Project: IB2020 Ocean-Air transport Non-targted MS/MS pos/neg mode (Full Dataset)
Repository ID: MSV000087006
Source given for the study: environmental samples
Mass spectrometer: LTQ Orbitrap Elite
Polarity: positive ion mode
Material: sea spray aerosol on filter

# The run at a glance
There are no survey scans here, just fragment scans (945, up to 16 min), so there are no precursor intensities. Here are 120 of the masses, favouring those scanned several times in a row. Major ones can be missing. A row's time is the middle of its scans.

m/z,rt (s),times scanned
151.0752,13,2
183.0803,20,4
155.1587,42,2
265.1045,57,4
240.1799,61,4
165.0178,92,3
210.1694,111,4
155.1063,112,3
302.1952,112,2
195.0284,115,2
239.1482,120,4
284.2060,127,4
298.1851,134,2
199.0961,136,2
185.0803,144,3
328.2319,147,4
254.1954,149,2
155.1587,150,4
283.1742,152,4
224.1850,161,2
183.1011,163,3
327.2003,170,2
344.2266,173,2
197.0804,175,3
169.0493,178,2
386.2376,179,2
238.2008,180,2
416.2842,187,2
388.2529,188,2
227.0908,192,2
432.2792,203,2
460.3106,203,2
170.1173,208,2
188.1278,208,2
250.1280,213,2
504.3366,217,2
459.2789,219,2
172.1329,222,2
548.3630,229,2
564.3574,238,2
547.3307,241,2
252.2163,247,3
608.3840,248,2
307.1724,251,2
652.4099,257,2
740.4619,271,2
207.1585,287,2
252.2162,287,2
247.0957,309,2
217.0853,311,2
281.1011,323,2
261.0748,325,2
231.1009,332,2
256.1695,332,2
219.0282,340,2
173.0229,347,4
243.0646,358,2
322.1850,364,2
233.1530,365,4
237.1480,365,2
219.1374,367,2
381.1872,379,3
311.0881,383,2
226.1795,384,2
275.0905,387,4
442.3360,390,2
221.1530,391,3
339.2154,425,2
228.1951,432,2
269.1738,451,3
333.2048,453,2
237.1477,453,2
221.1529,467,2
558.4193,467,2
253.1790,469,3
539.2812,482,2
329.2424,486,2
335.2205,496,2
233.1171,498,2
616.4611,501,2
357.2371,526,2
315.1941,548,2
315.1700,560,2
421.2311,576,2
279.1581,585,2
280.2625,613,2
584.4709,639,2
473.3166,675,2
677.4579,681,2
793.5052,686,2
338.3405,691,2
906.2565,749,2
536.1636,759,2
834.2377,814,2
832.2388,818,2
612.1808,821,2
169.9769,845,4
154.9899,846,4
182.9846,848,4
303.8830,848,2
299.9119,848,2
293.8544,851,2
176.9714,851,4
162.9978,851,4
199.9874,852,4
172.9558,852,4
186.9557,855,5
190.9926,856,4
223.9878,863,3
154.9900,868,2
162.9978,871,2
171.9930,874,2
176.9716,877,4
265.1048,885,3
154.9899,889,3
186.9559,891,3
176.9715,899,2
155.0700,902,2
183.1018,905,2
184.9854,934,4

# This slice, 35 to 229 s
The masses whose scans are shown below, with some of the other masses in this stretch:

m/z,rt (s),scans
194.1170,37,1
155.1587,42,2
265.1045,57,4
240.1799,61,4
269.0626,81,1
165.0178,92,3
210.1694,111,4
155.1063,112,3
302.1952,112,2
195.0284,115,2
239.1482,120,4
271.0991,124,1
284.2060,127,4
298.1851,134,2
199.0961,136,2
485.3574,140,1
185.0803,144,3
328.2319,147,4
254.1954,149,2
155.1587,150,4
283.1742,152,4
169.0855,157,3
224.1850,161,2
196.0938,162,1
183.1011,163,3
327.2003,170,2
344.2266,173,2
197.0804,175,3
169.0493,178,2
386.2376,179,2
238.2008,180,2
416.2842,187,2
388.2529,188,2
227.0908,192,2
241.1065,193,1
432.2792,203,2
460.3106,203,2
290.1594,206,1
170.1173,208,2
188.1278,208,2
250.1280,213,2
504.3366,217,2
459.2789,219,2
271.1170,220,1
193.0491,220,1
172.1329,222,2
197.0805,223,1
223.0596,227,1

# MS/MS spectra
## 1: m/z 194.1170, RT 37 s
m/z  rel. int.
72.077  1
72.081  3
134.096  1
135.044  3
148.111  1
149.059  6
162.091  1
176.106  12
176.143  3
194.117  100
Likely formula C11H15NO2 ([M+H]+, ion C11H16NO2+).
Annotated peaks:
194.117 C11H16NO2+ precursor
176.106 C11H14NO+ (loss of H2O)
162.091 C10H12NO+ (loss of CH4O)
149.059 C9H9O2+ (loss of C2H7N)
148.111 C10H14N+ (loss of CH2O2)
135.044 C8H7O2+ (loss of C3H9N)
134.096 C9H12N+ (loss of C2H4O2)
72.081 C4H10N+ (loss of C7H6O2)

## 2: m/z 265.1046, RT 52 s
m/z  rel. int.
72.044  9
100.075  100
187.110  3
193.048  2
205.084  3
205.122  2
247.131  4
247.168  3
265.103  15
Small ions: 100.075 C5H10NO+, 72.044 C3H6NO+. No confident formula. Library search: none.

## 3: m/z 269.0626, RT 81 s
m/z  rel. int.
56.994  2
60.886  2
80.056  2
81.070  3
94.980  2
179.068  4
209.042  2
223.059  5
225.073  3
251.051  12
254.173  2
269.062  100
Ion formula C10H14NaO7+; adduct and structure open.
Annotated peaks:
269.062 C10H14NaO7+ precursor
251.051 C10H12NaO6+ (loss of H2O)
209.042 C8H10NaO5+ (loss of C2H4O2)
179.068 C8H12NaO3+ (loss of C2H2O4)
81.070 C6H9+ (loss of C4H5NaO7)
56.994 H2NaO2+

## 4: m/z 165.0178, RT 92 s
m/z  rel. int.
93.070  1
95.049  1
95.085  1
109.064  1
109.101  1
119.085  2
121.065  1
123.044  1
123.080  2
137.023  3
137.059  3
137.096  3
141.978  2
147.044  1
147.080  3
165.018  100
Best ion formula, uncertain: C8H5O4+. This ion alone may not settle the call.

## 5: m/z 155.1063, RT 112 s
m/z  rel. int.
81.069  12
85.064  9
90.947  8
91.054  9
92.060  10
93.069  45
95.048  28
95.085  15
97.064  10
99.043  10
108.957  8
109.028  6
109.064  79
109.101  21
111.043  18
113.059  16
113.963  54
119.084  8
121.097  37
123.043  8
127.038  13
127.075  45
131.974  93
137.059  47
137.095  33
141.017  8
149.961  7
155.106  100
Ion formula C9H15O2+; adduct and structure open.
Annotated peaks:
155.106 C9H15O2+ precursor
137.095 C9H13O+ (loss of H2O)
127.075 C7H11O2+ (loss of C2H4)
119.084 C9H11+ (loss of 2 H2O)
113.059 C6H9O2+ (loss of C3H6)
111.043 C6H7O2+ (loss of C3H8)
109.101 C8H13+ (loss of CH2O2)
109.064 C7H9O+ (loss of C2H6O)
99.043 C5H7O2+ (loss of C4H8)
97.064 C6H9O+ (loss of C3H6O)
95.085 C7H11+ (loss of C2H4O2)
95.048 C6H7O+ (loss of C3H8O)
93.069 C7H9+ (loss of C2H6O2)
91.054 C7H7+
85.064 C5H9O+ (loss of C4H6O)
81.069 C6H9+ (loss of C3H6O2)

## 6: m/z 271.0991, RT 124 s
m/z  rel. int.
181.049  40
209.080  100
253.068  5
Probably not a sample metabolite as such: calcium adduct ion, CaC15H19O2+.

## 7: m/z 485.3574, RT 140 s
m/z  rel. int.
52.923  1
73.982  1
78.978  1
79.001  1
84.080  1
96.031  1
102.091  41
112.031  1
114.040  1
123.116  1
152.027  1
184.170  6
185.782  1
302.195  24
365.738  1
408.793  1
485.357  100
[M+H]+ of C26H48N2O6, probably CC1(C)CC(OC(=O)CCC(=O)OC2CC(C)(C)N(CCO)C(C)(C)C2)CC(C)(C)N1CCO.
Chance of each structure for C26H48N2O6 [M+H]+:
CC1(C)CC(OC(=O)CCC(=O)OC2CC(C)(C)N(CCO)C(C)(C)C2)CC(C)(C)N1CCO (70%)
CCON1C(C)(C)CC(OC(=O)CCC(=O)OC2CC(C)(C)N(OCC)C(C)(C)C2)CC1(C)C (4%)
other (26%)
Annotated peaks:
485.357 C26H49N2O6+ precursor
302.195 C15H28NO5+ (*OC(=O)CCC(=O)OC1CC(C)(C)N(CCO)C(C)(C)C1)
184.170 C11H22NO+ (*C1CC(C)(C)N(CCO)C(C)(C)C1)
102.091 C5H12NO+

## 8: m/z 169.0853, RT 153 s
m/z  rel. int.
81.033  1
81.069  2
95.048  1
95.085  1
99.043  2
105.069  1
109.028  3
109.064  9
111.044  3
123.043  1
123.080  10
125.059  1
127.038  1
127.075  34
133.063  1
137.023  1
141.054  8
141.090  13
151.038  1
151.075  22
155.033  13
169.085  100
Likely formula C9H12O3 ([M+H]+, ion C9H13O3+).
Chance of each structure for C9H12O3 [M+H]+:
3-methyl-2-(3-oxobutyl)-2H-furan-5-one, CC(=O)CCC1OC(=O)C=C1C (13%)
3,5-dimethyl-5-(2-oxopropyl)furan-2-one, CC(=O)CC1(C)C=C(C)C(=O)O1 (4%)
8-oxaspiro[4.5]decane-7,9-dione, O=C1CC2(CCCC2)CC(=O)O1 (3%)
other (80%)
Annotated peaks:
169.085 C9H13O3+ precursor
151.075 C9H11O2+ (loss of H2O)
141.090 C8H13O2+ (loss of CO)
141.054 C7H9O3+ (loss of C2H4)
127.075 C7H11O2+ (loss of C2H2O)
123.080 C8H11O+ (loss of CH2O2)
123.043 C7H7O2+ (loss of C2H6O)
111.044 C6H7O2+ (loss of C3H6O)
109.064 C7H9O+ (loss of C2H4O2)
109.028 C6H5O2+ (loss of C3H8O)
99.043 C5H7O2+ (loss of C4H6O)
81.069 C6H9+ (loss of C3H4O3)

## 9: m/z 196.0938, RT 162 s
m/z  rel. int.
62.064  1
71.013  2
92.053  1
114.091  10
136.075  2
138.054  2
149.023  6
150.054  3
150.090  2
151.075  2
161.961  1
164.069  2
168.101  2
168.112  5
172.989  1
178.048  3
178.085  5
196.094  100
Losses from the precursor: CH4O to 164.069. Small ions: 150.090 C9H12NO+, 150.054 C8H8NO2+, 138.054 C7H8NO2+, 114.091 C6H12NO+, 71.013 C3H3O2+. No confident formula. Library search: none.

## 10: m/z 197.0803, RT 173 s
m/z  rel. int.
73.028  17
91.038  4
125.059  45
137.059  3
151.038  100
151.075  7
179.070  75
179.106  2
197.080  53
Tentatively beta-Hydroxypropiovanillone, COc1cc(C(=O)CCO)ccc1O (C10H12O4, [M+H]+).
Chance of each structure for C10H12O4 [M+H]+:
beta-Hydroxypropiovanillone, COc1cc(C(=O)CCO)ccc1O (58%)
3-hydroxy-1-(3-hydroxy-4-methoxyphenyl)propan-1-one, COc1ccc(C(=O)CCO)cc1O (3%)
other (39%)
Annotated peaks:
197.080 C10H13O4+ precursor
179.070 C10H11O3+ (loss of H2O)
151.075 C9H11O2+ (loss of CH2O2)
151.038 C8H7O3+ (loss of C2H6O)
125.059 C7H9O2+ (loss of C3H4O2)
91.038 C3H7O3+ (loss of C7H6O)
73.028 C3H5O2+ (loss of C7H8O2)

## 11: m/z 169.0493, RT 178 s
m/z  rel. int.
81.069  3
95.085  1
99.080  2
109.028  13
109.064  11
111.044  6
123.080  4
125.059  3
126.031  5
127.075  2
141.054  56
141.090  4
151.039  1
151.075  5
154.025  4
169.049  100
Likely formula C8H8O4 ([M+H]+, ion C8H9O4+).
Chance of each structure for C8H8O4 [M+H]+:
2,6-Dimethoxyquinone, COC1=CC(=O)C=C(OC)C1=O (18%)
2,5-Dimethoxy-1,4-benzoquinone, COC1=CC(=O)C(OC)=CC1=O (14%)
4,5-dimethoxycyclohexa-3,5-diene-1,2-dione, COC1=CC(=O)C(=O)C=C1OC (5%)
3,5-dimethoxycyclohexa-3,5-diene-1,2-dione, COC1=CC(=O)C(=O)C(OC)=C1 (4%)
other (59%)
Annotated peaks:
169.049 C8H9O4+ precursor
141.054 C7H9O3+ (loss of CO)
125.059 C7H9O2+ (loss of CO2)
111.044 C6H7O2+ (loss of C2H2O2)
109.028 C6H5O2+ (loss of C2H4O2)
81.069 C6H9+ (loss of C2O4)

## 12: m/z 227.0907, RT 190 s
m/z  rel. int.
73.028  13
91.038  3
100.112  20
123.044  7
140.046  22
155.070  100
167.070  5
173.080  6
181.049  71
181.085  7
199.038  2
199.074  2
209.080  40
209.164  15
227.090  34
Likely formula C11H14O5 ([M+H]+, ion C11H15O5+).
Chance of each structure for C11H14O5 [M+H]+:
COc1cc(C(=O)CCO)cc(OC)c1O (40%)
other (60%)
Annotated peaks:
227.090 C11H15O5+ precursor
209.080 C11H13O4+ (loss of H2O)
181.085 C10H13O3+ (loss of CH2O2)
181.049 C9H9O4+ (loss of C2H6O)
173.080 C8H13O4+ (loss of C3H2O)
167.070 C9H11O3+ (loss of C2H4O2)
155.070 C8H11O3+ (loss of C3H4O2)
140.046 C7H8O3+•
123.044 C7H7O2+ (loss of C4H8O3)
73.028 C3H5O2+ (loss of C8H10O3)

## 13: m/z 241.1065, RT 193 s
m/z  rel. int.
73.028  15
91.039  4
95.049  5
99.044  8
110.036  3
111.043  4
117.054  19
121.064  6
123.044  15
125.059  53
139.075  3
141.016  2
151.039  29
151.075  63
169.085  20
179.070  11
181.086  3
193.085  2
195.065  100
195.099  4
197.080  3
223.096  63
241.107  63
Likely formula C12H16O5 ([M+H]+, ion C12H17O5+).
Annotated peaks:
241.107 C12H17O5+ precursor
223.096 C12H15O4+ (loss of H2O)
195.065 C10H11O4+ (loss of C2H6O)
179.070 C10H11O3+ (loss of C2H6O2)
169.085 C9H13O3+ (loss of C3H4O2)
151.075 C9H11O2+ (loss of C3H6O3)
151.039 C8H7O3+ (loss of C4H10O2)
125.059 C7H9O2+ (loss of C5H8O3)
123.044 C7H7O2+ (loss of C5H10O3)
121.064 C8H9O+ (loss of C4H8O4)
117.054 C5H9O3+ (loss of C7H8O2)
111.043 C6H7O2+ (loss of C6H10O3)
99.044 C5H7O2+ (loss of C7H10O3)
95.049 C6H7O+ (loss of C6H10O4)
73.028 C3H5O2+ (loss of C9H12O3)

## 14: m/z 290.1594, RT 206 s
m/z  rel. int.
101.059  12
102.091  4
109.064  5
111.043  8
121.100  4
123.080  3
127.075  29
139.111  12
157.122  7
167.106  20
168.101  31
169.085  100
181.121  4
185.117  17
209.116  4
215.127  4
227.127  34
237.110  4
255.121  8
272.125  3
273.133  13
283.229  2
Ion formula C13H24NO6+; adduct and structure open.
Annotated peaks:
273.133 C13H21O6+ (loss of NH3)
255.121 C13H19O5+ (loss of H2O + NH3)
227.127 C12H19O4+ (loss of CH5NO2)
185.117 C10H17O3+ (loss of C3H7NO3)
169.085 C9H13O3+ (loss of C4H11NO3)
168.101 C9H14NO2+ (loss of C4H10O4)
167.106 C10H15O2+ (loss of C3H9NO4)
157.122 C9H17O2+ (loss of C4H7NO4)
139.111 C9H15O+ (loss of C4H9NO5)
127.075 C7H11O2+ (loss of C6H13NO4)
111.043 C6H7O2+ (loss of C7H17NO4)
109.064 C7H9O+ (loss of C6H15NO5)
101.059 C5H9O2+ (loss of C8H15NO4)

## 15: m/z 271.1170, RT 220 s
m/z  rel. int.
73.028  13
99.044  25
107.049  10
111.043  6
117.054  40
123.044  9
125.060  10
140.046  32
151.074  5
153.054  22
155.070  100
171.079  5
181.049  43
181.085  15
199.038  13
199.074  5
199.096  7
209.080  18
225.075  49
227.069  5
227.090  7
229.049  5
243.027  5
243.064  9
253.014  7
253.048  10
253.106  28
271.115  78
Best ion formula, uncertain: C13H19O6+.
Annotated peaks:
271.115 C13H19O6+ precursor
253.106 C13H17O5+ (loss of H2O)
227.090 C11H15O5+ (loss of C2H4O)
225.075 C11H13O5+ (loss of C2H6O)
209.080 C11H13O4+ (loss of C2H6O2)
199.096 C10H15O4+ (loss of C3H4O2)
199.074 C13H11O2+
181.085 C10H13O3+ (loss of C3H6O3)
181.049 C9H9O4+ (loss of C4H10O2)
171.079 C12H11O+
155.070 C8H11O3+ (loss of C5H8O3)
153.054 C8H9O3+ (loss of C5H10O3)
151.074 C9H11O2+ (loss of C4H8O4)
140.046 C7H8O3+•
125.060 C7H9O2+ (loss of C6H10O4)
123.044 C7H7O2+ (loss of C6H12O4)
117.054 C5H9O3+ (loss of C8H10O3)
111.043 C6H7O2+ (loss of C7H12O4)
107.049 C7H7O+ (loss of C6H12O5)
99.044 C5H7O2+ (loss of C8H12O4)
73.028 C3H5O2+ (loss of C10H14O4)

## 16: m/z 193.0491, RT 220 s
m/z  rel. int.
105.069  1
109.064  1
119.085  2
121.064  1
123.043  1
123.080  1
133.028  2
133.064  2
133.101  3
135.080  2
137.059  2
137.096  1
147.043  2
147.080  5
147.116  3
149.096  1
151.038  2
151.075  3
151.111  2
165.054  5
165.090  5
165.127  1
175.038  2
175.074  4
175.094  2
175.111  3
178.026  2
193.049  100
Ion formula C10H9O4+; adduct and structure open.

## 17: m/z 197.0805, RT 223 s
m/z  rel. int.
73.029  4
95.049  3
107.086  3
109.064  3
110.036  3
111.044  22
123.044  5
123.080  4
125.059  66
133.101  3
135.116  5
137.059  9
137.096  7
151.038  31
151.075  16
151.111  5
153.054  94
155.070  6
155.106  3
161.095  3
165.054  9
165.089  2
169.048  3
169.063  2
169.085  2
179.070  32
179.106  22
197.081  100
Likely formula C10H12O4 ([M+H]+, ion C10H13O4+).
Chance of each structure for C10H12O4 [M+H]+:
beta-Hydroxypropiovanillone, COc1cc(C(=O)CCO)ccc1O (9%)
2,4'-dihydroxy-3'-methoxypropiophenone, COc1cc(C(=O)C(C)O)ccc1O (4%)
other (87%)
Annotated peaks:
197.081 C10H13O4+ precursor
179.070 C10H11O3+ (loss of H2O)
165.054 C9H9O3+ (loss of CH4O)
155.070 C8H11O3+ (loss of C2H2O)
153.054 C8H9O3+ (loss of C2H4O)
151.075 C9H11O2+ (loss of CH2O2)
151.038 C8H7O3+ (loss of C2H6O)
137.059 C8H9O2+ (loss of C2H4O2)
125.059 C7H9O2+ (loss of C3H4O2)
123.080 C8H11O+ (loss of C2H2O3)
123.044 C7H7O2+ (loss of C3H6O2)
111.044 C6H7O2+ (loss of C4H6O2)

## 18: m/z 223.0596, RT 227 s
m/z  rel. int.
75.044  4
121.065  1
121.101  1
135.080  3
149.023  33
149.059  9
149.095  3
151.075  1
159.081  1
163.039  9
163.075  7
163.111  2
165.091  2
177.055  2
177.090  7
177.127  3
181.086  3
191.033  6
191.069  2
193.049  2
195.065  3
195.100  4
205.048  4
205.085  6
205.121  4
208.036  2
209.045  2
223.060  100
Ion formula C11H11O5+; adduct and structure open.
Annotated peaks:
223.060 C11H11O5+ precursor
209.045 C10H9O5+ (loss of CH2)
205.048 C11H9O4+ (loss of H2O)
195.065 C10H11O4+ (loss of CO)
193.049 C10H9O4+ (loss of CH2O)
191.033 C10H7O4+ (loss of CH4O)
177.055 C10H9O3+ (loss of CH2O2)
163.039 C9H7O3+ (loss of C2H4O2)
149.059 C9H9O2+ (loss of C2H2O3)
149.023 C8H5O3+ (loss of C3H6O2)
135.080 C9H11O+ (loss of C2O4)
121.065 C8H9O+ (loss of C3H2O4)
75.044 C3H7O2+ (loss of C8H4O3)

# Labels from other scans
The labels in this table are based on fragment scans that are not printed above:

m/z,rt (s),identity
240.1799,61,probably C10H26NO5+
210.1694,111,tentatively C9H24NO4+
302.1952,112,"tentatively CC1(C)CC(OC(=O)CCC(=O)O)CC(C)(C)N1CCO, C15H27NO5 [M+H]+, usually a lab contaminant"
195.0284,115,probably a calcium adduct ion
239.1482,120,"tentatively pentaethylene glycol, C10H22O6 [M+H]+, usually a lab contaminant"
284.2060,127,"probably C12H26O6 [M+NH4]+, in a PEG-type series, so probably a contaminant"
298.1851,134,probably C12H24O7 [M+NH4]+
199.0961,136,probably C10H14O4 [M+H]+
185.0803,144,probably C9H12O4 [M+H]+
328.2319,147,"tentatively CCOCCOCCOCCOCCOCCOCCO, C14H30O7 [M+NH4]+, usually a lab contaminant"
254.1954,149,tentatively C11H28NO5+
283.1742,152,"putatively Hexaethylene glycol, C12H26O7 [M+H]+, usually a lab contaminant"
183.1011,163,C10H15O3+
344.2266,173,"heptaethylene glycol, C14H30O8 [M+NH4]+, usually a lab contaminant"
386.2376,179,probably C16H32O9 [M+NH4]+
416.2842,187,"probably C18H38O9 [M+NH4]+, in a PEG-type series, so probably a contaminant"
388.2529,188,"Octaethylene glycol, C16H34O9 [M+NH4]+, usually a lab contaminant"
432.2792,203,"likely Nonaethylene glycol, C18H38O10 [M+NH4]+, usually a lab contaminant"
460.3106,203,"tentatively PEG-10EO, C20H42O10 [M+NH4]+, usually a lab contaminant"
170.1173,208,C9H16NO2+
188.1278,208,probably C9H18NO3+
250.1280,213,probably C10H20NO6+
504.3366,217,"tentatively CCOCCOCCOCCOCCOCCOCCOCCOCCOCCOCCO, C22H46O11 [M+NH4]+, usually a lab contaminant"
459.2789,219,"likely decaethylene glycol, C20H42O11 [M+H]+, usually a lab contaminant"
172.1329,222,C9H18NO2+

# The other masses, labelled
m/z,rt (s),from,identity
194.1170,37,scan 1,probably C11H15NO2 [M+H]+
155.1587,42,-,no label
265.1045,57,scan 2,no label
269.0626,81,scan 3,C10H14NaO7+
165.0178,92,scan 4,tentatively C8H5O4+
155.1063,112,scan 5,C9H15O2+
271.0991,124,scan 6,probably a calcium adduct ion
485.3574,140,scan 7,"likely CC1(C)CC(OC(=O)CCC(=O)OC2CC(C)(C)N(CCO)C(C)(C)C2)CC(C)(C)N1CCO, C26H48N2O6 [M+H]+, usually a lab contaminant"
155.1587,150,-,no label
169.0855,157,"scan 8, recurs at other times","probably C9H12O3 [M+H]+ (perhaps background, or a peak's tail)"
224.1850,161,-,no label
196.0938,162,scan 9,no label
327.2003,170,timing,"probably [M+H]+ of the molecule that gives 344.2266 (heptaethylene glycol), usually a lab contaminant"
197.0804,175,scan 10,"tentatively beta-Hydroxypropiovanillone, C10H12O4 [M+H]+"
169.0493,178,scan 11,probably C8H8O4 [M+H]+
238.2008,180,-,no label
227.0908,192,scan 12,probably C11H14O5 [M+H]+
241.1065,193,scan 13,probably C12H16O5 [M+H]+
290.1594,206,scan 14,C13H24NO6+
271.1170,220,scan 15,tentatively C13H19O6+
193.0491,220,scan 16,probably C10H9O4+
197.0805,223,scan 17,probably C10H12O4 [M+H]+
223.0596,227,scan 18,C11H11O5+

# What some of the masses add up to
- At 173 s, 2 masses probably come from one molecule, heptaethylene glycol (C14H30O8), usually a lab contaminant: 344.2266 [M+NH4]+ and 327.2003 [M+H]+.